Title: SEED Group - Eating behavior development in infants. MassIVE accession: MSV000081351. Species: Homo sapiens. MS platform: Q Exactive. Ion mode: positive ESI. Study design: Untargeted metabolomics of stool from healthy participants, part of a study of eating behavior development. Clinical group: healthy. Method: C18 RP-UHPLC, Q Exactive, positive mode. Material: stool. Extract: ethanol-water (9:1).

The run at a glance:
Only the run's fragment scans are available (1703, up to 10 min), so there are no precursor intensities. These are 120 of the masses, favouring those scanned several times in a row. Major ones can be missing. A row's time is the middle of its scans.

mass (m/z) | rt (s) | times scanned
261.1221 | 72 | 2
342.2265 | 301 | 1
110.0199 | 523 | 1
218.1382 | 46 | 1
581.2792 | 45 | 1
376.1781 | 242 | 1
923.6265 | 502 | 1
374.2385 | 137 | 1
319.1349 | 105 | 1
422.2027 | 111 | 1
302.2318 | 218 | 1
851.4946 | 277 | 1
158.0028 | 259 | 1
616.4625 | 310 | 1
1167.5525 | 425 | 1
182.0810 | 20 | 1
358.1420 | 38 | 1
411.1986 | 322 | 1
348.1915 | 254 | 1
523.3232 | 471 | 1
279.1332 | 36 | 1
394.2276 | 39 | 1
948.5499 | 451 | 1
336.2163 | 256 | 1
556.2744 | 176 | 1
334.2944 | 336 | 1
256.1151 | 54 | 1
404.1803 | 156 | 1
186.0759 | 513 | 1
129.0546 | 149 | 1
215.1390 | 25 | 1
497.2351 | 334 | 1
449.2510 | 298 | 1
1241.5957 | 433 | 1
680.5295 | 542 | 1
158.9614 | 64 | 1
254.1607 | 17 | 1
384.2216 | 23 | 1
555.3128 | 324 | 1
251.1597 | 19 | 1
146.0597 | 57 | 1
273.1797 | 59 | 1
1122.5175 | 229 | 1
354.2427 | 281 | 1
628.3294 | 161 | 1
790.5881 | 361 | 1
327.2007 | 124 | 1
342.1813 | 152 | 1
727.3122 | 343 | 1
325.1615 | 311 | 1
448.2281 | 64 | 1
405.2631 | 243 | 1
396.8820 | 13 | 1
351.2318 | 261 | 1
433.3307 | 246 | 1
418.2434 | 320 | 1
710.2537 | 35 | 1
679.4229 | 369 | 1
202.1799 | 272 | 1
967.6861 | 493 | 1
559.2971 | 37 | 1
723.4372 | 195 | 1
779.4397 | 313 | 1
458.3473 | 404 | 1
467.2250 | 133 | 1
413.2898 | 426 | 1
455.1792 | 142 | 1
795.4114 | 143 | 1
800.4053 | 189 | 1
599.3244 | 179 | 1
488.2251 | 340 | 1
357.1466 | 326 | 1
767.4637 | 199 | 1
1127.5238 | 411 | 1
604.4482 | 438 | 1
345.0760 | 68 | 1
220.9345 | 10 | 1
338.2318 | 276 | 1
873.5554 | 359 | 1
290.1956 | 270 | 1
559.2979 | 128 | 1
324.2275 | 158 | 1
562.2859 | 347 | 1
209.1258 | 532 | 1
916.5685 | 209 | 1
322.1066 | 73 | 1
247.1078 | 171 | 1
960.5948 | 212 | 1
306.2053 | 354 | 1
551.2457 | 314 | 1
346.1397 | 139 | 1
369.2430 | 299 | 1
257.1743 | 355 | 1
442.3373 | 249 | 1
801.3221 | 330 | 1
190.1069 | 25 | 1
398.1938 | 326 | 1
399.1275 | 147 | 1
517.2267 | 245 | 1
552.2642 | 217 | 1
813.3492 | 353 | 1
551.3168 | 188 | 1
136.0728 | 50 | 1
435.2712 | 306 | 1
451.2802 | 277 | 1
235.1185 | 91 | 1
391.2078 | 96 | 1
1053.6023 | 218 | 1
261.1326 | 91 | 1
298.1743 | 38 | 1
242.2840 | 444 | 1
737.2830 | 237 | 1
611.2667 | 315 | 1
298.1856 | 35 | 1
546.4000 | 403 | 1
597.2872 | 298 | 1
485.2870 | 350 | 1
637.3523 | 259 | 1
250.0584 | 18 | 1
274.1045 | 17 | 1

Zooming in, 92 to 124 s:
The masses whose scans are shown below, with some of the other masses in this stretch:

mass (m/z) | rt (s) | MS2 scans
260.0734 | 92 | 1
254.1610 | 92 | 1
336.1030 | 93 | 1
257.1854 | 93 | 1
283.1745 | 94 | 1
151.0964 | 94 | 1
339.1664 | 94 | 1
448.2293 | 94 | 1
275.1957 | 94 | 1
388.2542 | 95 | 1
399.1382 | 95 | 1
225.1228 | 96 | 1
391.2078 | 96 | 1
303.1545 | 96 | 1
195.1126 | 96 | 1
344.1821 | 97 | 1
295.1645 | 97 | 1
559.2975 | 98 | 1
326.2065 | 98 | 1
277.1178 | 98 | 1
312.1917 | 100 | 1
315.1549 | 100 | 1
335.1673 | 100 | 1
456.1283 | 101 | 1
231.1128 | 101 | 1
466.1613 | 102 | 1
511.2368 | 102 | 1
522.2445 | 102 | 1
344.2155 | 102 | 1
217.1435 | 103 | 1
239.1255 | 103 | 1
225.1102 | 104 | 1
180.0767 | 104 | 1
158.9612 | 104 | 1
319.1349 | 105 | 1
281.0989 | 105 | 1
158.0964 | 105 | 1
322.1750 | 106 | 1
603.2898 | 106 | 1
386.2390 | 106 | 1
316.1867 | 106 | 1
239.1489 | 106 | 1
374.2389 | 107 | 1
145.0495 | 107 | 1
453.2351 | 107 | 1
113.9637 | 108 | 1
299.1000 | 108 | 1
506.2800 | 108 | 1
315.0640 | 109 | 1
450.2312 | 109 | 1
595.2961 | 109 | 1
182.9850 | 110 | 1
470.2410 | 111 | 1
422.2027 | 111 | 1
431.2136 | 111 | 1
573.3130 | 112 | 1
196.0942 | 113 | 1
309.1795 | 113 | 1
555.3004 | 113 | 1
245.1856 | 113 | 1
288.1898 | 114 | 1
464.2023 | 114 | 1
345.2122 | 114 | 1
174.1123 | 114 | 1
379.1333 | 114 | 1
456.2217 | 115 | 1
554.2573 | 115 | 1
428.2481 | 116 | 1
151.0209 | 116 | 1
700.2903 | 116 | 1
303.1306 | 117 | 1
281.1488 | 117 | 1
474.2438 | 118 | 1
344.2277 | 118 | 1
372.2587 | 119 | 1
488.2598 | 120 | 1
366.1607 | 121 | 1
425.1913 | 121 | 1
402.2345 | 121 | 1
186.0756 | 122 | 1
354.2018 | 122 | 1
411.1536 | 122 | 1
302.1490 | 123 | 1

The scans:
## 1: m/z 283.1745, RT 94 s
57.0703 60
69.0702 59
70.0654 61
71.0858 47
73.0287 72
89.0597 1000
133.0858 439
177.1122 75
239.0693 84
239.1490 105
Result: Level 3: C12H26O7 | [M+H]+ | Hexaethylene glycol or isomer | OCCOCCOCCOCCOCCOCCO.
Peak formulas, by exact mass:
89.0597 = C4H9O2+
177.1122 = C8H17O4+
239.1490 = C10H23O6+ (C2H4O lost)

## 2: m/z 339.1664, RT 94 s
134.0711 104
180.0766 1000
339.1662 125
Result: Ion formula probably C15H23N4O5+.
Peak formulas, by exact mass:
134.0711 = C7H8N3+
180.0766 = C8H10N3O2+
339.1662 = C15H23N4O5+ precursor

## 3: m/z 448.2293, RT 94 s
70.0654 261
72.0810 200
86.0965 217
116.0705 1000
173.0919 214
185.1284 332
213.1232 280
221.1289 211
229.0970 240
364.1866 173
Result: Likely formula C19H33N3O9 ([M+H]+, ion C19H34N3O9+).
Peak formulas, by exact mass:
70.0654 = C4H8N+
72.0810 = C4H10N+
86.0965 = C5H12N+
116.0705 = C5H10NO2+
173.0919 = C7H13N2O3+
185.1284 = C9H17N2O2+
213.1232 = C10H17N2O3+
221.1289 = C12H17N2O2+
229.0970 = C13H13N2O2+
364.1866 = C18H26N3O5+

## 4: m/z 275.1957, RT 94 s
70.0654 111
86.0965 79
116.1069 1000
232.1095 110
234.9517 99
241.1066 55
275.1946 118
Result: Likely formula C13H26N2O4 ([M+H]+, ion C13H27N2O4+).
Peak formulas, by exact mass:
70.0654 = C4H8N+
86.0965 = C5H12N+
116.1069 = C6H14NO+
275.1946 = C13H27N2O4+ precursor

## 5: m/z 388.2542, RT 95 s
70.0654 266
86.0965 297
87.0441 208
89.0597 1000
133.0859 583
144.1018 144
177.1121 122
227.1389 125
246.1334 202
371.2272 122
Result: The ion is C16H38NO9+. Likely class: Organooxygen compounds.
Peak formulas, by exact mass:
87.0441 = C4H7O2+
89.0597 = C4H9O2+
177.1121 = C8H17O4+
371.2272 = C16H35O9+ (NH3 lost)

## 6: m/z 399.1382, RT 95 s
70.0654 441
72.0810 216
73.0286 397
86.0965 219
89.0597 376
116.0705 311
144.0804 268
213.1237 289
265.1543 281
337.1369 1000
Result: Fragments with one fitting formula: 144.0804 C10H10N+, 116.0705 C5H10NO2+, 89.0597 C4H9O2+, 86.0965 C5H12N+, 73.0286 C3H5O2+, 72.0810 C4H10N+, 70.0654 C4H8N+. Commonly read as 89.0597 (polyethylene glycol unit), 86.0965 (leucine or isoleucine immonium), 70.0654 (proline immonium), though other structures fit. Tentative formulas, best first: C17H23N2O9+, score 0.29. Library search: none.

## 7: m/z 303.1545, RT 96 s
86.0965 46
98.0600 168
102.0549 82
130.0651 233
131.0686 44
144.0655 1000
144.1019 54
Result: Likely formula C13H22N2O6 ([M+H]+, ion C13H23N2O6+).
Peak formulas, by exact mass:
86.0965 = C5H12N+
98.0600 = C5H8NO+
102.0549 = C4H8NO2+
130.0651 = C9H8N+
144.0655 = C6H10NO3+
144.1019 = C7H14NO2+

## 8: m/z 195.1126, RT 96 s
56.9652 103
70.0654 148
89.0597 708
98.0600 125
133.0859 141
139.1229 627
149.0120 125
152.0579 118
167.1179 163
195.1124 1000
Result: Likely formula C10H14N2O2 ([M+H]+, ion C10H15N2O2+).
Peak formulas, by exact mass:
70.0654 = C4H8N+
98.0600 = C5H8NO+ (C5H7NO lost)
139.1229 = C8H15N2+ (C2O2 lost)
152.0579 = C7H8N2O2+•
167.1179 = C9H15N2O+ (CO lost)
195.1124 = C10H15N2O2+ precursor
Candidates for C10H14N2O2 [M+H]+, with the chance of each:
O=C1C2CCCN2C(=O)C2CCCN12: 0.44
3,6-di(propylidene)piperazine-2,5-dione, CCC=c1[nH]c(=O)c(=CCC)[nH]c1=O: 0.05
CC(C)=C1NC(=O)C2CCCN2C1=O (in silico): 0.04
C=CCC1NC(=O)C2CCCN2C1=O: 0.03
not listed: 0.44

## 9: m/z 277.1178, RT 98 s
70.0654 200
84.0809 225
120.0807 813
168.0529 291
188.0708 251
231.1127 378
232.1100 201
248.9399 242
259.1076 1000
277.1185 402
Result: Likely formula C14H16N2O4 ([M+H]+, ion C14H17N2O4+).
Peak formulas, by exact mass:
70.0654 = C4H8N+
84.0809 = C5H10N+
120.0807 = C8H10N+
168.0529 = C7H8N2O3+•
188.0708 = C11H10NO2+ (C3H7NO2 lost)
231.1127 = C13H15N2O2+ (CH2O2 lost)
259.1076 = C14H15N2O3+ (H2O lost)
277.1185 = C14H17N2O4+ precursor
Candidates for C14H16N2O4 [M+H]+, with the chance of each:
3-(5-benzyl-3,6-dioxopiperazin-2-yl)propanoic acid, O=C(O)CCC1NC(=O)C(Cc2ccccc2)NC1=O: 0.33
not listed: 0.67

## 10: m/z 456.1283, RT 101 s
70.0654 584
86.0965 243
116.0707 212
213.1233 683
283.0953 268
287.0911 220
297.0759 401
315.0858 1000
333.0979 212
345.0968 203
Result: Fragments with one fitting formula: 116.0707 C5H10NO2+, 86.0965 C5H12N+, 70.0654 C4H8N+. Commonly read as 86.0965 (leucine or isoleucine immonium), 70.0654 (proline immonium), though other structures fit. Formula: undetermined. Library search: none.

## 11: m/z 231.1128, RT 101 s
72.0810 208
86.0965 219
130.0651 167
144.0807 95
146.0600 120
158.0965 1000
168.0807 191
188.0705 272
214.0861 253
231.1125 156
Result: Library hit: Tetrahydroharman-3-carboxylic acid; C13H14N2O2; [M+H]+; c1cccc2[nH]c3c(c12)CC(C(=O)O)NC3C.
Peak formulas, by exact mass:
130.0651 = C9H8N+ indolylmethyl (quinolinium)
144.0807 = C10H10N+ (C3H5NO2 lost)
146.0600 = C9H8NO+ (C4H7NO lost)
158.0965 = C11H12N+ (C2H3NO2 lost)
168.0807 = C12H10N+ (CH5NO2 lost)
188.0705 = C11H10NO2+ (C2H5N lost)
214.0861 = C13H12NO2+ (NH3 lost)
231.1125 = C13H15N2O2+ precursor

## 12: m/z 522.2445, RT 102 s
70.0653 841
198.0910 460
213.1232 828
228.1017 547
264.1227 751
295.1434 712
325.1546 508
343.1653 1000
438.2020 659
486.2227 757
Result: Likely formula C25H35N3O9 ([M+H]+, ion C25H36N3O9+). Likely class: Carboxylic acids and derivatives.
Peak formulas, by exact mass:
70.0653 = C4H8N+
198.0910 = C13H12NO+
213.1232 = C10H17N2O3+
228.1017 = C14H14NO2+
264.1227 = C14H18NO4+
295.1434 = C18H19N2O2+
325.1546 = C19H21N2O3+
343.1653 = C19H23N2O4+
438.2020 = C24H28N3O5+
486.2227 = C25H32N3O7+ (2 H2O lost)
Candidates for C25H35N3O9 [M+H]+, with the chance of each:
O=C(CNC(Cc1ccccc1)C(=O)N1CCCC1C(=O)N1CCCC1C(=O)O)C(O)C(O)C(O)CO (in silico): 0.14
O=C(O)C1CCCN1C(=O)C1CCCN1C(=O)C(Cc1ccccc1)NCC1(O)OC(CO)C(O)C1O (in silico): 0.04
not listed: 0.82

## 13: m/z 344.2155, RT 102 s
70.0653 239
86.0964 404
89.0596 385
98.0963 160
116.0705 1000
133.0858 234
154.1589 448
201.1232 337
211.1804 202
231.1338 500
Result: Fragments with one fitting formula: 154.1589 C10H20N+, 116.0705 C5H10NO2+, 98.0963 C6H12N+, 89.0596 C4H9O2+, 86.0964 C5H12N+, 70.0653 C4H8N+. Commonly read as 89.0596 (polyethylene glycol unit), 86.0964 (leucine or isoleucine immonium), 70.0653 (proline immonium), though other structures fit. Formula: undetermined. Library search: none.

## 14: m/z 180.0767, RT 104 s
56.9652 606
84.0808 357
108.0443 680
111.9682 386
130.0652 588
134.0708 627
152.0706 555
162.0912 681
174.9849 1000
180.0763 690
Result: Losses from the precursor: CH2O2 to 134.0708. Fragments with one fitting formula: 152.0706 C8H10NO2+, 134.0708 C7H8N3+, 130.0652 C9H8N+, 108.0443 C6H6NO+, 84.0808 C5H10N+. Commonly read as 130.0652 (indole methylene), 84.0808 (lysine or pipecolate immonium), though other structures fit. Formula: undetermined. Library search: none.

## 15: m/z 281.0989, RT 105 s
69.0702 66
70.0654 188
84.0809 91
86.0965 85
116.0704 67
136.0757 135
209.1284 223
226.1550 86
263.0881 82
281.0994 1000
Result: Ion formula probably C10H21N2O3S2+. This spectrum alone may not be enough to confirm it.
Peak formulas, by exact mass:
69.0702 = C5H9+
70.0654 = C4H8N+
84.0809 = C5H10N+
86.0965 = C5H12N+
116.0704 = C5H10NO2+
136.0757 = C8H10NO+
263.0881 = C10H19N2O2S2+ (H2O lost)
281.0994 = C10H21N2O3S2+ precursor
Candidates for C10H20N2O3S2 [M+H]+, with the chance of each:
H-met-met-oh, CSCCC(N)C(=O)NC(CCSC)C(=O)O: 0.41
not listed: 0.59

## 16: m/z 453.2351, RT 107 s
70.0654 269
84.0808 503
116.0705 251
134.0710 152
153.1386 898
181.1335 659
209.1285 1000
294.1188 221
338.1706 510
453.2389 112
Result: Likely formula C21H32N4O7 ([M+H]+, ion C21H33N4O7+).
Peak formulas, by exact mass:
70.0654 = C4H8N+
84.0808 = C5H10N+
116.0705 = C5H10NO2+
134.0710 = C7H8N3+
153.1386 = C9H17N2+
181.1335 = C10H17N2O+
209.1285 = C11H17N2O2+
338.1706 = C16H24N3O5+
453.2389 = C21H33N4O7+ precursor

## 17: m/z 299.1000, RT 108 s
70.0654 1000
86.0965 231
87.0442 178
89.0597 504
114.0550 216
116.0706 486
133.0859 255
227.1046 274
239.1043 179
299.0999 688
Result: Ion formula probably C14H16N2NaO4+. Another ion of the same compound would help confirm this.
Peak formulas, by exact mass:
70.0654 = C4H8N+
86.0965 = C5H12N+
87.0442 = C4H7O2+
114.0550 = C5H8NO2+
116.0706 = C5H10NO2+
227.1046 = C13H16NaO2+ (CN2O2 lost)
299.0999 = C14H16N2NaO4+ precursor

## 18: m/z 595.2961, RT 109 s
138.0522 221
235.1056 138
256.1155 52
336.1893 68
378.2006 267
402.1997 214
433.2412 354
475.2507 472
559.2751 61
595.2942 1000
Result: Likely formula C26H44N4O10 ([M+Na]+, ion C26H44N4NaO10+).
Peak formulas, by exact mass:
138.0522 = C5H9NNaO2+
235.1056 = C10H16N2NaO3+
256.1155 = C10H19NNaO5+
336.1893 = C15H27N3NaO4+
402.1997 = C19H29N3NaO5+
595.2942 = C26H44N4NaO10+ precursor

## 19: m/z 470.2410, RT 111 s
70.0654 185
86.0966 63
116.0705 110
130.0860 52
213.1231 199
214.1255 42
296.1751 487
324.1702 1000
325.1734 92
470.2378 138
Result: Fragments with one fitting formula: 130.0860 C6H12NO2+, 116.0705 C5H10NO2+, 86.0966 C5H12N+, 70.0654 C4H8N+. Commonly read as 70.0654 (proline immonium), though other structures fit. Formula: undetermined. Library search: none.

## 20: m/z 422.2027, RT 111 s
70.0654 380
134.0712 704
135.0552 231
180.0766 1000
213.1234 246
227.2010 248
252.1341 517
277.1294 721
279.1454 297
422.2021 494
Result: Ion formula probably C19H28N5O6+.
Peak formulas, by exact mass:
70.0654 = C4H8N+
134.0712 = C7H8N3+
135.0552 = C7H7N2O+
180.0766 = C8H10N3O2+
213.1234 = C10H17N2O3+
252.1341 = C12H18N3O3+
277.1294 = C13H17N4O3+
279.1454 = C13H19N4O3+
422.2021 = C19H28N5O6+ precursor

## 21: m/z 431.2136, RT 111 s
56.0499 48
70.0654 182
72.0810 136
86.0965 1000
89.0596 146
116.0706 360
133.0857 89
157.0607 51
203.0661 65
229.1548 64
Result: Likely formula C18H30N4O8 ([M+H]+, ion C18H31N4O8+).
Peak formulas, by exact mass:
56.0499 = C3H6N+
70.0654 = C4H8N+
72.0810 = C4H10N+
86.0965 = C5H12N+
89.0596 = C4H9O2+
116.0706 = C5H10NO2+
157.0607 = C6H9N2O3+
203.0661 = C7H11N2O5+
229.1548 = C11H21N2O3+
Candidates for C18H30N4O8 [M+H]+, with the chance of each:
CC(C)CC(NC(=O)C(CC(=O)O)NC(=O)C(N)CO)C(=O)N1CCCC1C(=O)O (in silico): 0.05
CC(C)CC(NC(=O)C(CO)NC(=O)C(N)CC(=O)O)C(=O)N1CCCC1C(=O)O (in silico): 0.04
CCC(C)C(NC(=O)C(CO)NC(=O)C(N)CC(=O)O)C(=O)N1CCCC1C(=O)O (in silico): 0.04
CCC(C)C(NC(=O)C(CC(=O)O)NC(=O)C(N)CO)C(=O)N1CCCC1C(=O)O (in silico): 0.03
not listed: 0.84

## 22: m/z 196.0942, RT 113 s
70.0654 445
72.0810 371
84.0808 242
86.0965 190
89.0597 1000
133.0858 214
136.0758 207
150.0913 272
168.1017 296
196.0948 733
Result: Likely formula C8H15NO3 ([M+Na]+, ion C8H15NNaO3+). Likely class: Carboxylic acids and derivatives. Another ion of the same compound would help confirm this.
Peak formulas, by exact mass:
70.0654 = C4H8N+
72.0810 = C4H10N+
84.0808 = C5H10N+
86.0965 = C5H12N+
89.0597 = C4H9O2+
136.0758 = C8H10NO+
196.0948 = C8H15NNaO3+ precursor

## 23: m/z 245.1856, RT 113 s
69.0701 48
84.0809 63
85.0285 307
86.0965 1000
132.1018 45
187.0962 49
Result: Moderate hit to Leucylleucine, CC(C)CC(N)C(=O)NC(CC(C)C)C(=O)O; C12H24N2O3 as [M+H]+. The formula is firmer than the structure. Ambiguous: H-Leu-Ile-OH (CCC(C)C(NC(=O)C(N)CC(C)C)C(=O)O) fits too.
Peak formulas, by exact mass:
84.0809 = C5H10N+
86.0965 = C5H12N+
132.1018 = C6H14NO2+

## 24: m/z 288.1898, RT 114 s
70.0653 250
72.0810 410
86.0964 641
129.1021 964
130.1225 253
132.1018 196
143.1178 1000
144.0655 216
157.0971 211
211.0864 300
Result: Likely formula C13H25N3O4 ([M+H]+, ion C13H26N3O4+).
Peak formulas, by exact mass:
70.0653 = C4H8N+
72.0810 = C4H10N+
86.0964 = C5H12N+
129.1021 = C6H13N2O+
130.1225 = C7H16NO+
132.1018 = C6H14NO2+
143.1178 = C7H15N2O+
144.0655 = C6H10NO3+
157.0971 = C7H13N2O2+
Candidates for C13H25N3O4 [M+H]+, with the chance of each:
Gly-Ile-Val, CCC(C)C(NC(=O)CN)C(=O)NC(C(=O)O)C(C)C: 0.07
Gly-Val-Ile, CCC(C)C(NC(=O)C(NC(=O)CN)C(C)C)C(=O)O: 0.06
not listed: 0.87

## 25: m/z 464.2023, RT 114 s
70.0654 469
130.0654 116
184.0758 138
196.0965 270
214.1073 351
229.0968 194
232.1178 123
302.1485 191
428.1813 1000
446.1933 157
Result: Likely formula C22H29N3O8 ([M+H]+, ion C22H30N3O8+).
Peak formulas, by exact mass:
70.0654 = C4H8N+
130.0654 = C9H8N+
184.0758 = C12H10NO+
196.0965 = C10H14NO3+
214.1073 = C10H16NO4+
229.0968 = C13H13N2O2+
232.1178 = C10H18NO5+
302.1485 = C16H20N3O3+
428.1813 = C22H26N3O6+ (2 H2O lost)
446.1933 = C22H28N3O7+ (H2O lost)
Candidates for C22H29N3O8 [M+H]+, with the chance of each:
O=C(O)C(Cc1c[nH]c2ccccc12)NC(=O)C1CCCN1CC(=O)C(O)C(O)C(O)CO (in silico): 0.07
O=C(O)C(Cc1c[nH]c2ccccc12)NC(=O)C1CCCN1CC1(O)OC(CO)C(O)C1O (in silico): 0.04
not listed: 0.89

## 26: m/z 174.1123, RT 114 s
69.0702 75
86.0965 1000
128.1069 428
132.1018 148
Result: Comes out with scan 22, and the two masses fit one molecule, C8H15NO3, as [M+Na]+ there and [M+H]+ here. Tentatively N-acetyl-l-leucine, CC(=O)NC(CC(C)C)C(=O)O or a related isomer (C8H15NO3, [M+H]+).
Peak formulas, by exact mass:
69.0702 = C5H9+
86.0965 = C5H12N+ (C3H4O3 lost)
128.1069 = C7H14NO+ (CH2O2 lost)
132.1018 = C6H14NO2+ (C2H2O lost)

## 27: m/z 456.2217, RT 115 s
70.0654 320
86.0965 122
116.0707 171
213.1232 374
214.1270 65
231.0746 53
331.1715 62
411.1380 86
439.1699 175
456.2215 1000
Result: Fragments with one fitting formula: 116.0707 C5H10NO2+, 86.0965 C5H12N+, 70.0654 C4H8N+. Commonly read as 86.0965 (leucine or isoleucine immonium), 70.0654 (proline immonium), though other structures fit. Formula: undetermined. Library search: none.

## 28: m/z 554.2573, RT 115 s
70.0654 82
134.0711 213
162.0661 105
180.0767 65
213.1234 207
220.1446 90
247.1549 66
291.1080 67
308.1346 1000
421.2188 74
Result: Fragments with one fitting formula: 134.0711 C7H8N3+, 70.0654 C4H8N+. Formula: undetermined. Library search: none.

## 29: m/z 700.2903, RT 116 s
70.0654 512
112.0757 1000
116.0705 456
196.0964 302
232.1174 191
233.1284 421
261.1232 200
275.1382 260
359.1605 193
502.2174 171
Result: Fragments with one fitting formula: 116.0705 C5H10NO2+, 112.0757 C6H10NO+, 70.0654 C4H8N+. Commonly read as 70.0654 (proline immonium), though other structures fit. Formula: undetermined. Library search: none.

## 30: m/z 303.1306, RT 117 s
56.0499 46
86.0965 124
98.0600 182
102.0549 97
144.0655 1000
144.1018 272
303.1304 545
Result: Fragments with one fitting formula: 144.1018 C7H14NO2+, 144.0655 C6H10NO3+, 102.0549 C4H8NO2+, 98.0600 C5H8NO+, 86.0965 C5H12N+. Formula: undetermined. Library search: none.

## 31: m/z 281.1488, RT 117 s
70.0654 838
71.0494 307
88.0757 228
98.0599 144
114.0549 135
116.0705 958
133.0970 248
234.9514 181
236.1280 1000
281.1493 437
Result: Ion formula probably C14H21N2O4+.
Peak formulas, by exact mass:
70.0654 = C4H8N+
71.0494 = C4H7O+
88.0757 = C4H10NO+
98.0599 = C5H8NO+
114.0549 = C5H8NO2+
116.0705 = C5H10NO2+
236.1280 = C13H18NO3+ (CH3NO lost)
281.1493 = C14H21N2O4+ precursor
Candidates for C14H20N2O4 [M+H]+, with the chance of each:
NCCCC(NC(Cc1ccccc1)C(=O)O)C(=O)O: 0.16
2-amino-5-[[2-(4-methoxyphenyl)acetyl]amino]pentanoic acid, COc1ccc(CC(=O)NCCCC(N)C(=O)O)cc1: 0.07
NCCCC(NC(=O)CCc1ccc(O)cc1)C(=O)O (in silico): 0.03
not listed: 0.74

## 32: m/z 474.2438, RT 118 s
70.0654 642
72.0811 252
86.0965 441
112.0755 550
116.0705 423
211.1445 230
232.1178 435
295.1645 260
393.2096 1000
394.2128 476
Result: Fragments with one fitting formula: 116.0705 C5H10NO2+, 112.0755 C6H10NO+, 86.0965 C5H12N+, 72.0811 C4H10N+, 70.0654 C4H8N+. Commonly read as 86.0965 (leucine or isoleucine immonium), 70.0654 (proline immonium), though other structures fit. Tentative formulas, best first: C21H36N3O9+, score 0.45. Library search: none.

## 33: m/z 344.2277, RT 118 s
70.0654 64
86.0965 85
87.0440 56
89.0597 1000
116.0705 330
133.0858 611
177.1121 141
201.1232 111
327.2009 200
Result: The ion is C14H34NO8+.
Peak formulas, by exact mass:
87.0440 = C4H7O2+
89.0597 = C4H9O2+
177.1121 = C8H17O4+
327.2009 = C14H31O8+ (NH3 lost)

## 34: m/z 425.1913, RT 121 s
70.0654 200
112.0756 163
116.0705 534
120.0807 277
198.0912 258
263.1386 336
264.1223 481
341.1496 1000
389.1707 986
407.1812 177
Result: Likely formula C20H28N2O8 ([M+H]+, ion C20H29N2O8+).
Peak formulas, by exact mass:
70.0654 = C4H8N+
112.0756 = C6H10NO+
116.0705 = C5H10NO2+
120.0807 = C8H10N+
198.0912 = C13H12NO+
263.1386 = C14H19N2O3+
264.1223 = C14H18NO4+
341.1496 = C19H21N2O4+
389.1707 = C20H25N2O6+ (2 H2O lost)
407.1812 = C20H27N2O7+ (H2O lost)
Candidates for C20H28N2O8 [M+H]+, with the chance of each:
O=C(CNC(Cc1ccccc1)C(=O)N1CCCC1C(=O)O)C(O)C(O)C(O)CO (in silico): 0.13
O=C(O)C1CCCN1C(=O)C(Cc1ccccc1)NCC1(O)OC(CO)C(O)C1O (in silico): 0.04
not listed: 0.83

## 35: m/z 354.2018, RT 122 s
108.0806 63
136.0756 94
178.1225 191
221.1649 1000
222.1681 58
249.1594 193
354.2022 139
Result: Ion formula probably C17H28N3O5+.
Peak formulas, by exact mass:
108.0806 = C7H10N+
136.0756 = C8H10NO+
178.1225 = C11H16NO+
221.1649 = C13H21N2O+
249.1594 = C14H21N2O2+
354.2022 = C17H28N3O5+ precursor

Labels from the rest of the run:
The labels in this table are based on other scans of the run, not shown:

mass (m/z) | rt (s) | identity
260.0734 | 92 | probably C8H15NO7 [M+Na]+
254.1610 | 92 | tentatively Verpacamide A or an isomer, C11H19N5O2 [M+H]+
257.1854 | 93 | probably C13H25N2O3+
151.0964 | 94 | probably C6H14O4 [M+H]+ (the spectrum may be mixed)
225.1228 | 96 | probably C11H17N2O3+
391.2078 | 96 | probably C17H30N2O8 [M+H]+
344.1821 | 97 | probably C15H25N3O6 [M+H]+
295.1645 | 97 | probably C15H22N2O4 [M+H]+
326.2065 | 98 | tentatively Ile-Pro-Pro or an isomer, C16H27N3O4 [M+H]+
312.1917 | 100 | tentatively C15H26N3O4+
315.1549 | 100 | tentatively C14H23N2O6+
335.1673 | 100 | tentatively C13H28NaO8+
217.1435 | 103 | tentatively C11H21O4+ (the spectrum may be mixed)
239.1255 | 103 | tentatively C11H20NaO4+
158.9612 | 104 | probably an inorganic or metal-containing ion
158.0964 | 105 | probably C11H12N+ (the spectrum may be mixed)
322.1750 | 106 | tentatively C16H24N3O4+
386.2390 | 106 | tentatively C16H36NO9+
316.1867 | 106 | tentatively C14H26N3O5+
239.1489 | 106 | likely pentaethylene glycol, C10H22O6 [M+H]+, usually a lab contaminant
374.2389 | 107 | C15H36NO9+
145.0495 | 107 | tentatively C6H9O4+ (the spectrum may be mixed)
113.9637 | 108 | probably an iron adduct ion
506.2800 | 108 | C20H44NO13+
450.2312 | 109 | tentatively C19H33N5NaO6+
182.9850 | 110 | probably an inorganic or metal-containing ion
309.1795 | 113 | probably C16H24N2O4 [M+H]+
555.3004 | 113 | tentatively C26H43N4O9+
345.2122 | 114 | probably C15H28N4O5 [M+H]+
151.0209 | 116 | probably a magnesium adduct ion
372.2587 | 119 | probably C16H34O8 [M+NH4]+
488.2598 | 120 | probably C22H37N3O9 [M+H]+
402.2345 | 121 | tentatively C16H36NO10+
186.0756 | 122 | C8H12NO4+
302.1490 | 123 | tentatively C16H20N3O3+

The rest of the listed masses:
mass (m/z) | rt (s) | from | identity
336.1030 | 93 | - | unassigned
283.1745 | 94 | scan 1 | tentatively Hexaethylene glycol or an isomer, C12H26O7 [M+H]+, usually a lab contaminant
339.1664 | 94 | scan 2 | tentatively C15H23N4O5+
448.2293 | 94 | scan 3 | probably C19H33N3O9 [M+H]+
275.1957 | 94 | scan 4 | probably C13H26N2O4 [M+H]+
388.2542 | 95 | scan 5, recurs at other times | C16H38NO9+ (perhaps background, or a peak's tail)
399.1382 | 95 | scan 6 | unassigned
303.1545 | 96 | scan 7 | probably C13H22N2O6 [M+H]+
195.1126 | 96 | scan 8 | probably C10H14N2O2 [M+H]+
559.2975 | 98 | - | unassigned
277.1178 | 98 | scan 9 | probably C14H16N2O4 [M+H]+
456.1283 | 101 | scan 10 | unassigned
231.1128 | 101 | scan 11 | putatively Tetrahydroharman-3-carboxylic acid, C13H14N2O2 [M+H]+
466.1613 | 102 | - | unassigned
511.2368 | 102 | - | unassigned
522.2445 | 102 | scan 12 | probably C25H35N3O9 [M+H]+
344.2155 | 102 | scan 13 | unassigned
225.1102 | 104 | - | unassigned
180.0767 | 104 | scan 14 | unassigned
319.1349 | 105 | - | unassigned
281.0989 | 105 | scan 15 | tentatively C10H21N2O3S2+
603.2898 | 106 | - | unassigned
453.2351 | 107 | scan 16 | probably C21H32N4O7 [M+H]+
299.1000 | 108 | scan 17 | tentatively C14H16N2NaO4+
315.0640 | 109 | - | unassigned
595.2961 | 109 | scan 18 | probably C26H44N4O10 [M+Na]+
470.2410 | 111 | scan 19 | unassigned
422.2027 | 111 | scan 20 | tentatively C19H28N5O6+
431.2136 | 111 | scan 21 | probably C18H30N4O8 [M+H]+
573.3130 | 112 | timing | probably [M+H]+ of the molecule that gives 595.2961 (C26H44N4O10)
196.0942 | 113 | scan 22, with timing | probably [M+Na]+ of the molecule that gives 174.1123 (tentatively N-acetyl-l-leucine or an isomer)
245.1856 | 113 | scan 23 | tentatively Leucylleucine or an isomer, C12H24N2O3 [M+H]+
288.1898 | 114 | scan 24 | probably C13H25N3O4 [M+H]+
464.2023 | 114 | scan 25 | probably C22H29N3O8 [M+H]+
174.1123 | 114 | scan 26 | tentatively N-acetyl-l-leucine or an isomer, C8H15NO3 [M+H]+
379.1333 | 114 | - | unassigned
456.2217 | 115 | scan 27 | unassigned
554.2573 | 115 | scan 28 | unassigned
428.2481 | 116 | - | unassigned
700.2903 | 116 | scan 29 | unassigned
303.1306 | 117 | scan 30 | unassigned
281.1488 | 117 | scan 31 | tentatively C14H21N2O4+
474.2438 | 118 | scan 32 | unassigned
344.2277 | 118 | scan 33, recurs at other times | C14H34NO8+ (perhaps background, or a peak's tail)
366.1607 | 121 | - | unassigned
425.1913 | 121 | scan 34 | probably C20H28N2O8 [M+H]+
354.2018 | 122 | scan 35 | tentatively C17H28N3O5+
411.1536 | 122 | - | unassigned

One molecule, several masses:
- At 109 s, 2 masses probably come from one molecule, C26H44N4O10: 595.2961 [M+Na]+ and 573.3130 [M+H]+.
- At 114 s, 2 masses probably come from one molecule, tentatively N-acetyl-l-leucine or an isomer (C8H15NO3): 174.1123 [M+H]+ and 196.0942 [M+Na]+.